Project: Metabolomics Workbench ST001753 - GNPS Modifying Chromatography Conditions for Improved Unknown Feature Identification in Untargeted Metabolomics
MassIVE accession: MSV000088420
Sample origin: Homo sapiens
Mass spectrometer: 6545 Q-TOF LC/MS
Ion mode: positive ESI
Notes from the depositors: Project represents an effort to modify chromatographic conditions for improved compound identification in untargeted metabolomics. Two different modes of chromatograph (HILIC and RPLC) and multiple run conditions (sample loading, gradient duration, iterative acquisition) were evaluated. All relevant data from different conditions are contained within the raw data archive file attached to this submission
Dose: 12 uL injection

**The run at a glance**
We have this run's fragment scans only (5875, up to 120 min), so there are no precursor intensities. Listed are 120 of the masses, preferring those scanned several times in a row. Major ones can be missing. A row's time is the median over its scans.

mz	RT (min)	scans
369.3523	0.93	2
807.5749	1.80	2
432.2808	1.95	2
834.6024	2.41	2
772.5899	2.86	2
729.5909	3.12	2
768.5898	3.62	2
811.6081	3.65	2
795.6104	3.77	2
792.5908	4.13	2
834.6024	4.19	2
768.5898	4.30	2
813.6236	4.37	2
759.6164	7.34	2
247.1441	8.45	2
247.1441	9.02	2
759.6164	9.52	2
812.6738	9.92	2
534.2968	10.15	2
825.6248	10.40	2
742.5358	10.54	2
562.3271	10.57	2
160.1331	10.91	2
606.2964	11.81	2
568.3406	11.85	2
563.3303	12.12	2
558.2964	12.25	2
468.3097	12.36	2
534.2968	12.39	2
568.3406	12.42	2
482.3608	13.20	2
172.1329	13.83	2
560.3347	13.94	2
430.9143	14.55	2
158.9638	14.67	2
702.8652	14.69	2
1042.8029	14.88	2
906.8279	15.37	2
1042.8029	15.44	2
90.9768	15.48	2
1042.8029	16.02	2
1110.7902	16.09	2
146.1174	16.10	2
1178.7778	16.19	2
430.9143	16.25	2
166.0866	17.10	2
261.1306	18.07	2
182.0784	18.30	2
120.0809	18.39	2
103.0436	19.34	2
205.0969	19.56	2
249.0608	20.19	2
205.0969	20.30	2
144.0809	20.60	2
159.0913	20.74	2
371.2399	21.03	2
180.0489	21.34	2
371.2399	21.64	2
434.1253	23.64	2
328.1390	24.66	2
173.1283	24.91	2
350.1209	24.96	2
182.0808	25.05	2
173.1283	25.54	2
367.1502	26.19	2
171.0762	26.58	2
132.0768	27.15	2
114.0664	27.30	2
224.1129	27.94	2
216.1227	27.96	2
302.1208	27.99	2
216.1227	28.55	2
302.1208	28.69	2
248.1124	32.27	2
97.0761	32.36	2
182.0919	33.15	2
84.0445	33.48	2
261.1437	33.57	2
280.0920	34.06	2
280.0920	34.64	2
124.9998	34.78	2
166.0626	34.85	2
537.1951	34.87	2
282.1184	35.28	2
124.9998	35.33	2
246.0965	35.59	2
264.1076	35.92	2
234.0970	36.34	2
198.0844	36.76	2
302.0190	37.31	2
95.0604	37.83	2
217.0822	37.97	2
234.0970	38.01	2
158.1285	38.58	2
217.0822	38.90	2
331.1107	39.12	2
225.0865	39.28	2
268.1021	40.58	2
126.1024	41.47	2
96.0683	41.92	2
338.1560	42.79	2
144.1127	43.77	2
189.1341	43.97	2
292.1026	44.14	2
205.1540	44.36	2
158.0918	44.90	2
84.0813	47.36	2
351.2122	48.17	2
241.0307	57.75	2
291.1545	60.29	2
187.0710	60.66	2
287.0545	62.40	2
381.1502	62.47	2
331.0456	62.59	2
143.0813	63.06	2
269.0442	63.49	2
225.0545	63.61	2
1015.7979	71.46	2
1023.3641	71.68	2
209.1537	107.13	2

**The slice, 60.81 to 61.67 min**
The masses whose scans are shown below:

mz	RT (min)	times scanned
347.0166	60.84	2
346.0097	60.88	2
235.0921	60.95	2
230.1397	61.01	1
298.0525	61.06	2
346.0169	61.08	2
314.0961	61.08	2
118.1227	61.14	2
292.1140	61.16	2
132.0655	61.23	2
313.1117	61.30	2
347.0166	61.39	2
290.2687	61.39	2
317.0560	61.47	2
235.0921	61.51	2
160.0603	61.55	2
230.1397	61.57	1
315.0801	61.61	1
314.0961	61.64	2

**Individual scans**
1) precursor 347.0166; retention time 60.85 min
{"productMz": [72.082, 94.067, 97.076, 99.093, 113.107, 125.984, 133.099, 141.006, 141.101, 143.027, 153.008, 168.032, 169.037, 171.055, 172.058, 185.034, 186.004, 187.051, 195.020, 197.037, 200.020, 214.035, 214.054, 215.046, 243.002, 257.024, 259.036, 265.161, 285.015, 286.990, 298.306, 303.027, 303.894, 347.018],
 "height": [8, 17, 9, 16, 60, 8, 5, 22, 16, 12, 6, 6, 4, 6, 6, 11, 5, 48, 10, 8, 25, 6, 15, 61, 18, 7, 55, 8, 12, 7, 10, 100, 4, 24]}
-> Neutral losses: CO2 to 303.027. Small ions: 113.107 C6H13N2+, 97.076 C5H9N2+.

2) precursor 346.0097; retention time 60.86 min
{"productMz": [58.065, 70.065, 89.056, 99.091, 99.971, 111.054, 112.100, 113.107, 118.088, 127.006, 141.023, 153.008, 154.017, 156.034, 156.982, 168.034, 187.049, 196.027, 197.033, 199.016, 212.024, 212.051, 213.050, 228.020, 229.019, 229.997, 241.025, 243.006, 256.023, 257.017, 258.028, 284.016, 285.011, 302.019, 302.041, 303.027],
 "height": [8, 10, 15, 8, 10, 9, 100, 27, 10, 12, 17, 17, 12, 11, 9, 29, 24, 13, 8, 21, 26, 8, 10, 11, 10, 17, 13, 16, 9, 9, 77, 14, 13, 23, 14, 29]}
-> Neutral losses: CO2 to 302.019. Small ions: 113.107 C6H13N2+, 70.065 C4H8N+, 58.065 C3H8N+.

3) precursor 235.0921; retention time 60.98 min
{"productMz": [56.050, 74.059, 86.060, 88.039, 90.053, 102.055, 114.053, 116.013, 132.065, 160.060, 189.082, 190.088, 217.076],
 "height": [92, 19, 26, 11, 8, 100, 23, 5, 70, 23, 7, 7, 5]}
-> Tentatively Ethylenediaminetriacetic acid, O=C(O)CNCCN(CC(=O)O)CC(=O)O (C8H14N2O6, [M+H]+).
Structure candidates for C8H14N2O6 [M+H]+, most likely first: Ethylenediaminetriacetic acid, O=C(O)CNCCN(CC(=O)O)CC(=O)O 0.69 | other 0.31
Peaks: 160.060: C6H10NO4+ (C2H5NO2 lost) | 132.065: C5H10NO3+ | 102.055: C4H8NO2+ | 88.039: C3H6NO2+ | 86.060: C4H8NO+ | 74.059: C3H8NO+ | 56.050: C3H6N+

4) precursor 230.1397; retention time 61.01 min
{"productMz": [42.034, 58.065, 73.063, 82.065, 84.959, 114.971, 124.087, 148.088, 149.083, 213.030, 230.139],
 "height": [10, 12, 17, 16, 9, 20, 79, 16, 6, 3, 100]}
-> Best ion formula, uncertain: C12H16N5+. Likely class: Diazines. A better scan would help confirm this.
Peaks: 230.139: C12H16N5+ (precursor) | 149.083: C7H9N4+ (C5H7N lost) | 124.087: C6H10N3+ | 82.065: C5H8N+ | 58.065: C3H8N+ | 42.034: C2H4N+

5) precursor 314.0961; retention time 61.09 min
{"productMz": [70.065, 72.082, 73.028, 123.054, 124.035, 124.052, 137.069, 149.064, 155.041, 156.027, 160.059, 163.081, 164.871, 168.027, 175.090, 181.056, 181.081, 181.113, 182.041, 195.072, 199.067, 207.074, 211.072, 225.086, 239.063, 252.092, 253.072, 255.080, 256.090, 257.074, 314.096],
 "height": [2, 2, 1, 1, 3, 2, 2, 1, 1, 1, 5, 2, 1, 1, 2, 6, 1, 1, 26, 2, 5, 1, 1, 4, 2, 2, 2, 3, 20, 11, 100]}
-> C10H17N3NaO7+; most likely C10H17N3O7 as [M+Na]+. No structure assigned. Likely class: Carboxylic acids and derivatives.
Structure candidates for C10H17N3O7 [M+Na]+, most likely first: NC(=O)CN(CCN(CC(=O)O)CC(=O)O)CC(=O)O 0.53 | O=C(O)CNC(=O)CNCCN(CC(=O)O)CC(=O)O (in silico) 0.04 | other 0.43
Peaks: 314.096: C10H17N3NaO7+ (precursor) | 257.074: C8H14N2NaO6+ (C2H3NO lost) | 256.090: C8H15N3NaO5+ (C2H2O2 lost) | 239.063: C8H12N2NaO5+ (C2H5NO2 lost) | 225.086: C10H13N2O4+ | 211.072: C9H11N2O4+ | 207.074: C8H12N2NaO3+ | 182.041: C3H8N3O6+ | 181.081: C5H13N2O5+ | 168.027: C5H7NNaO4+ | 156.027: C4H7NNaO4+ | 137.069: C5H10N2NaO+ | 73.028: C3H5O2+ | 70.065: C4H8N+

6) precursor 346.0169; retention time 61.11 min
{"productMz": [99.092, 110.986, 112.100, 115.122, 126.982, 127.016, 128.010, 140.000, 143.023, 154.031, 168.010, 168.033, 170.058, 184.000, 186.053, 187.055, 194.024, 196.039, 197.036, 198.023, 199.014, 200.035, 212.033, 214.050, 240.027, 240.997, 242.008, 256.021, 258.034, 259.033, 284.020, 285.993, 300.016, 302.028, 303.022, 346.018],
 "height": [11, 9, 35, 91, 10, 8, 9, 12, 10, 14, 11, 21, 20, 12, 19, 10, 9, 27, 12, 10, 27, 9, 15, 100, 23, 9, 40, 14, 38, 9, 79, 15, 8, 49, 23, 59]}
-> Small ions: 115.122 C6H15N2+, 99.092 C5H11N2+.

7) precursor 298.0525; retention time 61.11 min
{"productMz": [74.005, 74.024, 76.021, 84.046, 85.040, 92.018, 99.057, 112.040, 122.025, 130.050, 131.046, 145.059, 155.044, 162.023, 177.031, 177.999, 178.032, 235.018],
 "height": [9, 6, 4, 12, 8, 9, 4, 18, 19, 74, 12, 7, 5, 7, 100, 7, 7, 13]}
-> Small ions: 130.050 C5H8NO3+, 85.040 C3H5N2O+, 74.024 C2H4NO2+.

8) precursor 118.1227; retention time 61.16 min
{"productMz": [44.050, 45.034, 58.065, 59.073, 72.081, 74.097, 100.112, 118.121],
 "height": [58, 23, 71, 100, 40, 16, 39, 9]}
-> [M+H]+ of C6H15NO, probably N,N-Diethylethanolamine, CCN(CC)CCO. Likely class: Organonitrogen compounds.
Structure candidates for C6H15NO [M+H]+, most likely first: N,N-Diethylethanolamine, CCN(CC)CCO 0.80 | other 0.20
Peaks: 100.112: C6H14N+ (H2O lost) | 74.097: C4H12N+ (C2H4O lost) | 72.081: C4H10N+ (C2H6O lost) | 58.065: C3H8N+ (C3H8O lost) | 45.034: C2H5O+ (C4H11N lost) | 44.050: C2H6N+ (C4H10O lost)

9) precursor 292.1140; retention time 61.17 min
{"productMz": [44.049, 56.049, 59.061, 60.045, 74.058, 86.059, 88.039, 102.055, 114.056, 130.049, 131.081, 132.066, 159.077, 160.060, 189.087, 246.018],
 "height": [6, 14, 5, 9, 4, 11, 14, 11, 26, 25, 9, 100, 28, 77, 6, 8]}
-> Tentatively NC(=O)CN(CCN(CC(=O)O)CC(=O)O)CC(=O)O (C10H17N3O7, [M+H]+).
Structure candidates for C10H17N3O7 [M+H]+, most likely first: NC(=O)CN(CCN(CC(=O)O)CC(=O)O)CC(=O)O 0.67 | other 0.33
Peaks: 189.087: C7H13N2O4+ | 160.060: C6H10NO4+ | 159.077: C6H11N2O3+ | 132.066: C5H10NO3+ | 131.081: C5H11N2O2+ | 130.049: C5H8NO3+ | 114.056: C5H8NO2+ | 102.055: C4H8NO2+ | 88.039: C3H6NO2+ | 86.059: C4H8NO+ | 56.049: C3H6N+ | 44.049: C2H6N+

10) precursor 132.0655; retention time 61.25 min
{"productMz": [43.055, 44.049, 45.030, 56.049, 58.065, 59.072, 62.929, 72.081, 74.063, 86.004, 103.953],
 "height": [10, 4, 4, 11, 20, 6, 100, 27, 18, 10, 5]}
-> The ion is C5H10NO3+. A better scan would help confirm this. Some main peaks are unassigned, so the spectrum may be mixed.

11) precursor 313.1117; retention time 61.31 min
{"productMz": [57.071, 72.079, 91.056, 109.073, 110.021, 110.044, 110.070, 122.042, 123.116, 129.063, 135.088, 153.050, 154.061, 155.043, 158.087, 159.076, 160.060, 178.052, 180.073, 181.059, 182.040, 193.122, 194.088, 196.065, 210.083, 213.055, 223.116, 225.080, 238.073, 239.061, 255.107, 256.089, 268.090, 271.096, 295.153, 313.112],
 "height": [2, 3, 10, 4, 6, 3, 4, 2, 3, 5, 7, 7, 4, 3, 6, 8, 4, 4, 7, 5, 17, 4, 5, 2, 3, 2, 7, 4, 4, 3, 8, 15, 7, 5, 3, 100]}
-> Neutral losses: CH3NO to 268.090. Small ions: 159.076 C6H11N2O3+, 154.061 C6H8N3O2+, 110.070 C5H8N3+. Often a marker: 110.070 (histidine immonium); isomers are possible.

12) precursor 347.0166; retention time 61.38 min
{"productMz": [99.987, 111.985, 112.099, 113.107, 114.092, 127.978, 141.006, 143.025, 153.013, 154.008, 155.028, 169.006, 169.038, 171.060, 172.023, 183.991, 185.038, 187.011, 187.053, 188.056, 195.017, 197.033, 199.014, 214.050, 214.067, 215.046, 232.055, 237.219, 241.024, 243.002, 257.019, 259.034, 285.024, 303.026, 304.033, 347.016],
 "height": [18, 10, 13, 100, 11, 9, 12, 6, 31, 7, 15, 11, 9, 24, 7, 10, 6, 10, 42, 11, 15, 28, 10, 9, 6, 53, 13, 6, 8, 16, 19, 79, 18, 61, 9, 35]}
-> Neutral losses: CO2 to 303.026. Small ions: 114.092 C6H12NO+, 113.107 C6H13N2+.

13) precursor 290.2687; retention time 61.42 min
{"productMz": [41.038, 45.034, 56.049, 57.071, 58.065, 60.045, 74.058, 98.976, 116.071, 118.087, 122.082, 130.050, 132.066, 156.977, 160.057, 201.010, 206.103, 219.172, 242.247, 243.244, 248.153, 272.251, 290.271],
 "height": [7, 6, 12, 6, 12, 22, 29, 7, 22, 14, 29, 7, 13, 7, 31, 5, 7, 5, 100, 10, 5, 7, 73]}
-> Small ions: 122.082 C4H12NO3+, 118.087 C5H12NO2+, 60.045 C2H6NO+, 58.065 C3H8N+, 56.049 C3H6N+, 45.034 C2H5O+, 41.038 C3H5+.

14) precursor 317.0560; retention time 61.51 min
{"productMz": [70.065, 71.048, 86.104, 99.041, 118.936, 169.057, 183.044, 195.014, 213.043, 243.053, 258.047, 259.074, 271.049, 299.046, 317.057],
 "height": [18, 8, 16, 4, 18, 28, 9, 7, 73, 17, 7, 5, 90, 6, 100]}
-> Tentative formulas, best first: C10H13N4O6S+ 0.28. Neutral losses: CH2O2 to 271.049. Small ions: 70.065 C4H8N+. Often a marker: 70.065 (proline immonium); isomers are possible.

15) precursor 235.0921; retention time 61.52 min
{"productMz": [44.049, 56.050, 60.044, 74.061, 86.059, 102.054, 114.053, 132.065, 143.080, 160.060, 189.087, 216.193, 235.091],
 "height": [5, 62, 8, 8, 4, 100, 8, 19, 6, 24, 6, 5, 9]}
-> Tentatively Ethylenediaminetriacetic acid, O=C(O)CNCCN(CC(=O)O)CC(=O)O (C8H14N2O6, [M+H]+). A better scan would help confirm this.
Structure candidates for C8H14N2O6 [M+H]+, most likely first: Ethylenediaminetriacetic acid, O=C(O)CNCCN(CC(=O)O)CC(=O)O 0.62 | other 0.38
Peaks: 235.091: C8H15N2O6+ (precursor) | 189.087: C7H13N2O4+ (CH2O2 lost) | 160.060: C6H10NO4+ (C2H5NO2 lost) | 132.065: C5H10NO3+ | 102.054: C4H8NO2+ | 86.059: C4H8NO+ | 60.044: C2H6NO+ | 56.050: C3H6N+ | 44.049: C2H6N+

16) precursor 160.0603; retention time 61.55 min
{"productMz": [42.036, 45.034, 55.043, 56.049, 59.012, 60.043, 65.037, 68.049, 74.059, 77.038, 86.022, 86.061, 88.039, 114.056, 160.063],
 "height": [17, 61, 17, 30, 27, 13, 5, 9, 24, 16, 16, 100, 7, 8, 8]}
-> The ion is C6H10NO4+. May be an in-source fragment.

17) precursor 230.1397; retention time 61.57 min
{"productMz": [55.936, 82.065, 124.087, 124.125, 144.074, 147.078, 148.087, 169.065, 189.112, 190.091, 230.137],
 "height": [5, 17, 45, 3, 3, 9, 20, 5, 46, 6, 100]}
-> Tentative formulas, best first: C11H20NO4+ 0.36. Small ions: 82.065 C5H8N+.

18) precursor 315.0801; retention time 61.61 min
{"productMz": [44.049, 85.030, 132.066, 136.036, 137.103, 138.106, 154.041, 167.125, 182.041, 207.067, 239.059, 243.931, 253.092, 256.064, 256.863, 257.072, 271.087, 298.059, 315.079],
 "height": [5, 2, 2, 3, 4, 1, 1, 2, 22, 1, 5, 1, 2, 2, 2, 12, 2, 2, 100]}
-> [M+Na]+ of C10H16N2O8, probably EDTA, O=C(O)CN(CCN(CC(=O)O)CC(=O)O)CC(=O)O. Likely class: Carboxylic acids and derivatives.
Structure candidates for C10H16N2O8 [M+Na]+, most likely first: EDTA, O=C(O)CN(CCN(CC(=O)O)CC(=O)O)CC(=O)O 0.71 | other 0.29
Peaks: 315.079: C10H16N2NaO8+ (precursor) | 132.066: C5H10NO3+ | 44.049: C2H6N+

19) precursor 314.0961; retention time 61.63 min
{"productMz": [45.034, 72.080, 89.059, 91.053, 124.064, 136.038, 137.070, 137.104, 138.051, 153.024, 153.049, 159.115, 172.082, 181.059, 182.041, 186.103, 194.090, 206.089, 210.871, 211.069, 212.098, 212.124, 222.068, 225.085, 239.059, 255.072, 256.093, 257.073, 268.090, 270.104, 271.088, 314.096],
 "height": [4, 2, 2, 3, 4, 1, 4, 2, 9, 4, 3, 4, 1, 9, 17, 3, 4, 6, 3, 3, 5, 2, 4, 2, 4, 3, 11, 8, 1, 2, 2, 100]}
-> C10H17N3NaO7+; most likely C10H17N3O7 as [M+Na]+. No structure assigned.
Peaks: 314.096: C10H17N3NaO7+ (precursor) | 271.088: C9H16N2NaO6+ (HNCO lost) | 270.104: C9H17N3NaO5+ (CO2 lost) | 268.090: C9H15N3NaO5+ (CH2O2 lost) | 257.073: C8H14N2NaO6+ (C2H3NO lost) | 256.093: C10H14N3O5+ | 225.085: C8H14N2NaO4+ (C2H3NO3 lost) | 211.069: C7H12N2NaO4+ | 206.089: C8H13N3NaO2+ | 194.090: C7H13N3NaO2+ | 182.041: C3H8N3O6+ | 137.104: C6H14N2Na+ | 136.038: C5H7NNaO2+ | 91.053: C7H7+ | 89.059: C4H9O2+ | 72.080: C4H10N+ | 45.034: C2H5O+

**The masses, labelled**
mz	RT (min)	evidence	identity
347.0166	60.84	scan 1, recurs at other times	no label (perhaps background, or a peak's tail)
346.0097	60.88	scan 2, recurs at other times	no label (perhaps background, or a peak's tail)
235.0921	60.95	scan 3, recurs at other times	tentatively Ethylenediaminetriacetic acid, C8H14N2O6 [M+H]+ (perhaps background, or a peak's tail)
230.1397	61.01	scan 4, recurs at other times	tentatively C12H16N5+ (perhaps background, or a peak's tail)
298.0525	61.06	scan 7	no label
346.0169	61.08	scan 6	no label
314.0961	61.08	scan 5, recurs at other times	probably C10H17N3O7 [M+Na]+ (perhaps background, or a peak's tail)
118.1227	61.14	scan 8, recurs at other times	likely N,N-Diethylethanolamine, C6H15NO [M+H]+, usually a lab contaminant (perhaps background, or a peak's tail)
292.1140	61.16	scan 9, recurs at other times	tentatively NC(=O)CN(CCN(CC(=O)O)CC(=O)O)CC(=O)O, C10H17N3O7 [M+H]+, usually a lab contaminant (perhaps background, or a peak's tail)
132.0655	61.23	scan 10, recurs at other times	probably C5H10NO3+ (the spectrum may be mixed) (perhaps background, or a peak's tail)
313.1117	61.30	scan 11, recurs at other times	no label (perhaps background, or a peak's tail)
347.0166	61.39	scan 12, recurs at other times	no label (perhaps background, or a peak's tail)
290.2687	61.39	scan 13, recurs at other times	no label (perhaps background, or a peak's tail)
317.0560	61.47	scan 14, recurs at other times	no label (perhaps background, or a peak's tail)
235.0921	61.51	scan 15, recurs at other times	tentatively Ethylenediaminetriacetic acid, C8H14N2O6 [M+H]+ (perhaps background, or a peak's tail)
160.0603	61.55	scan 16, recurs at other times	probably C6H10NO4+ (perhaps background, or a peak's tail)
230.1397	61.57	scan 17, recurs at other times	no label (perhaps background, or a peak's tail)
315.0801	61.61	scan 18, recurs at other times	likely EDTA, C10H16N2O8 [M+Na]+, usually a lab contaminant (perhaps background, or a peak's tail)
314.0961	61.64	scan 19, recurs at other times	probably C10H17N3O7 [M+Na]+ (perhaps background, or a peak's tail)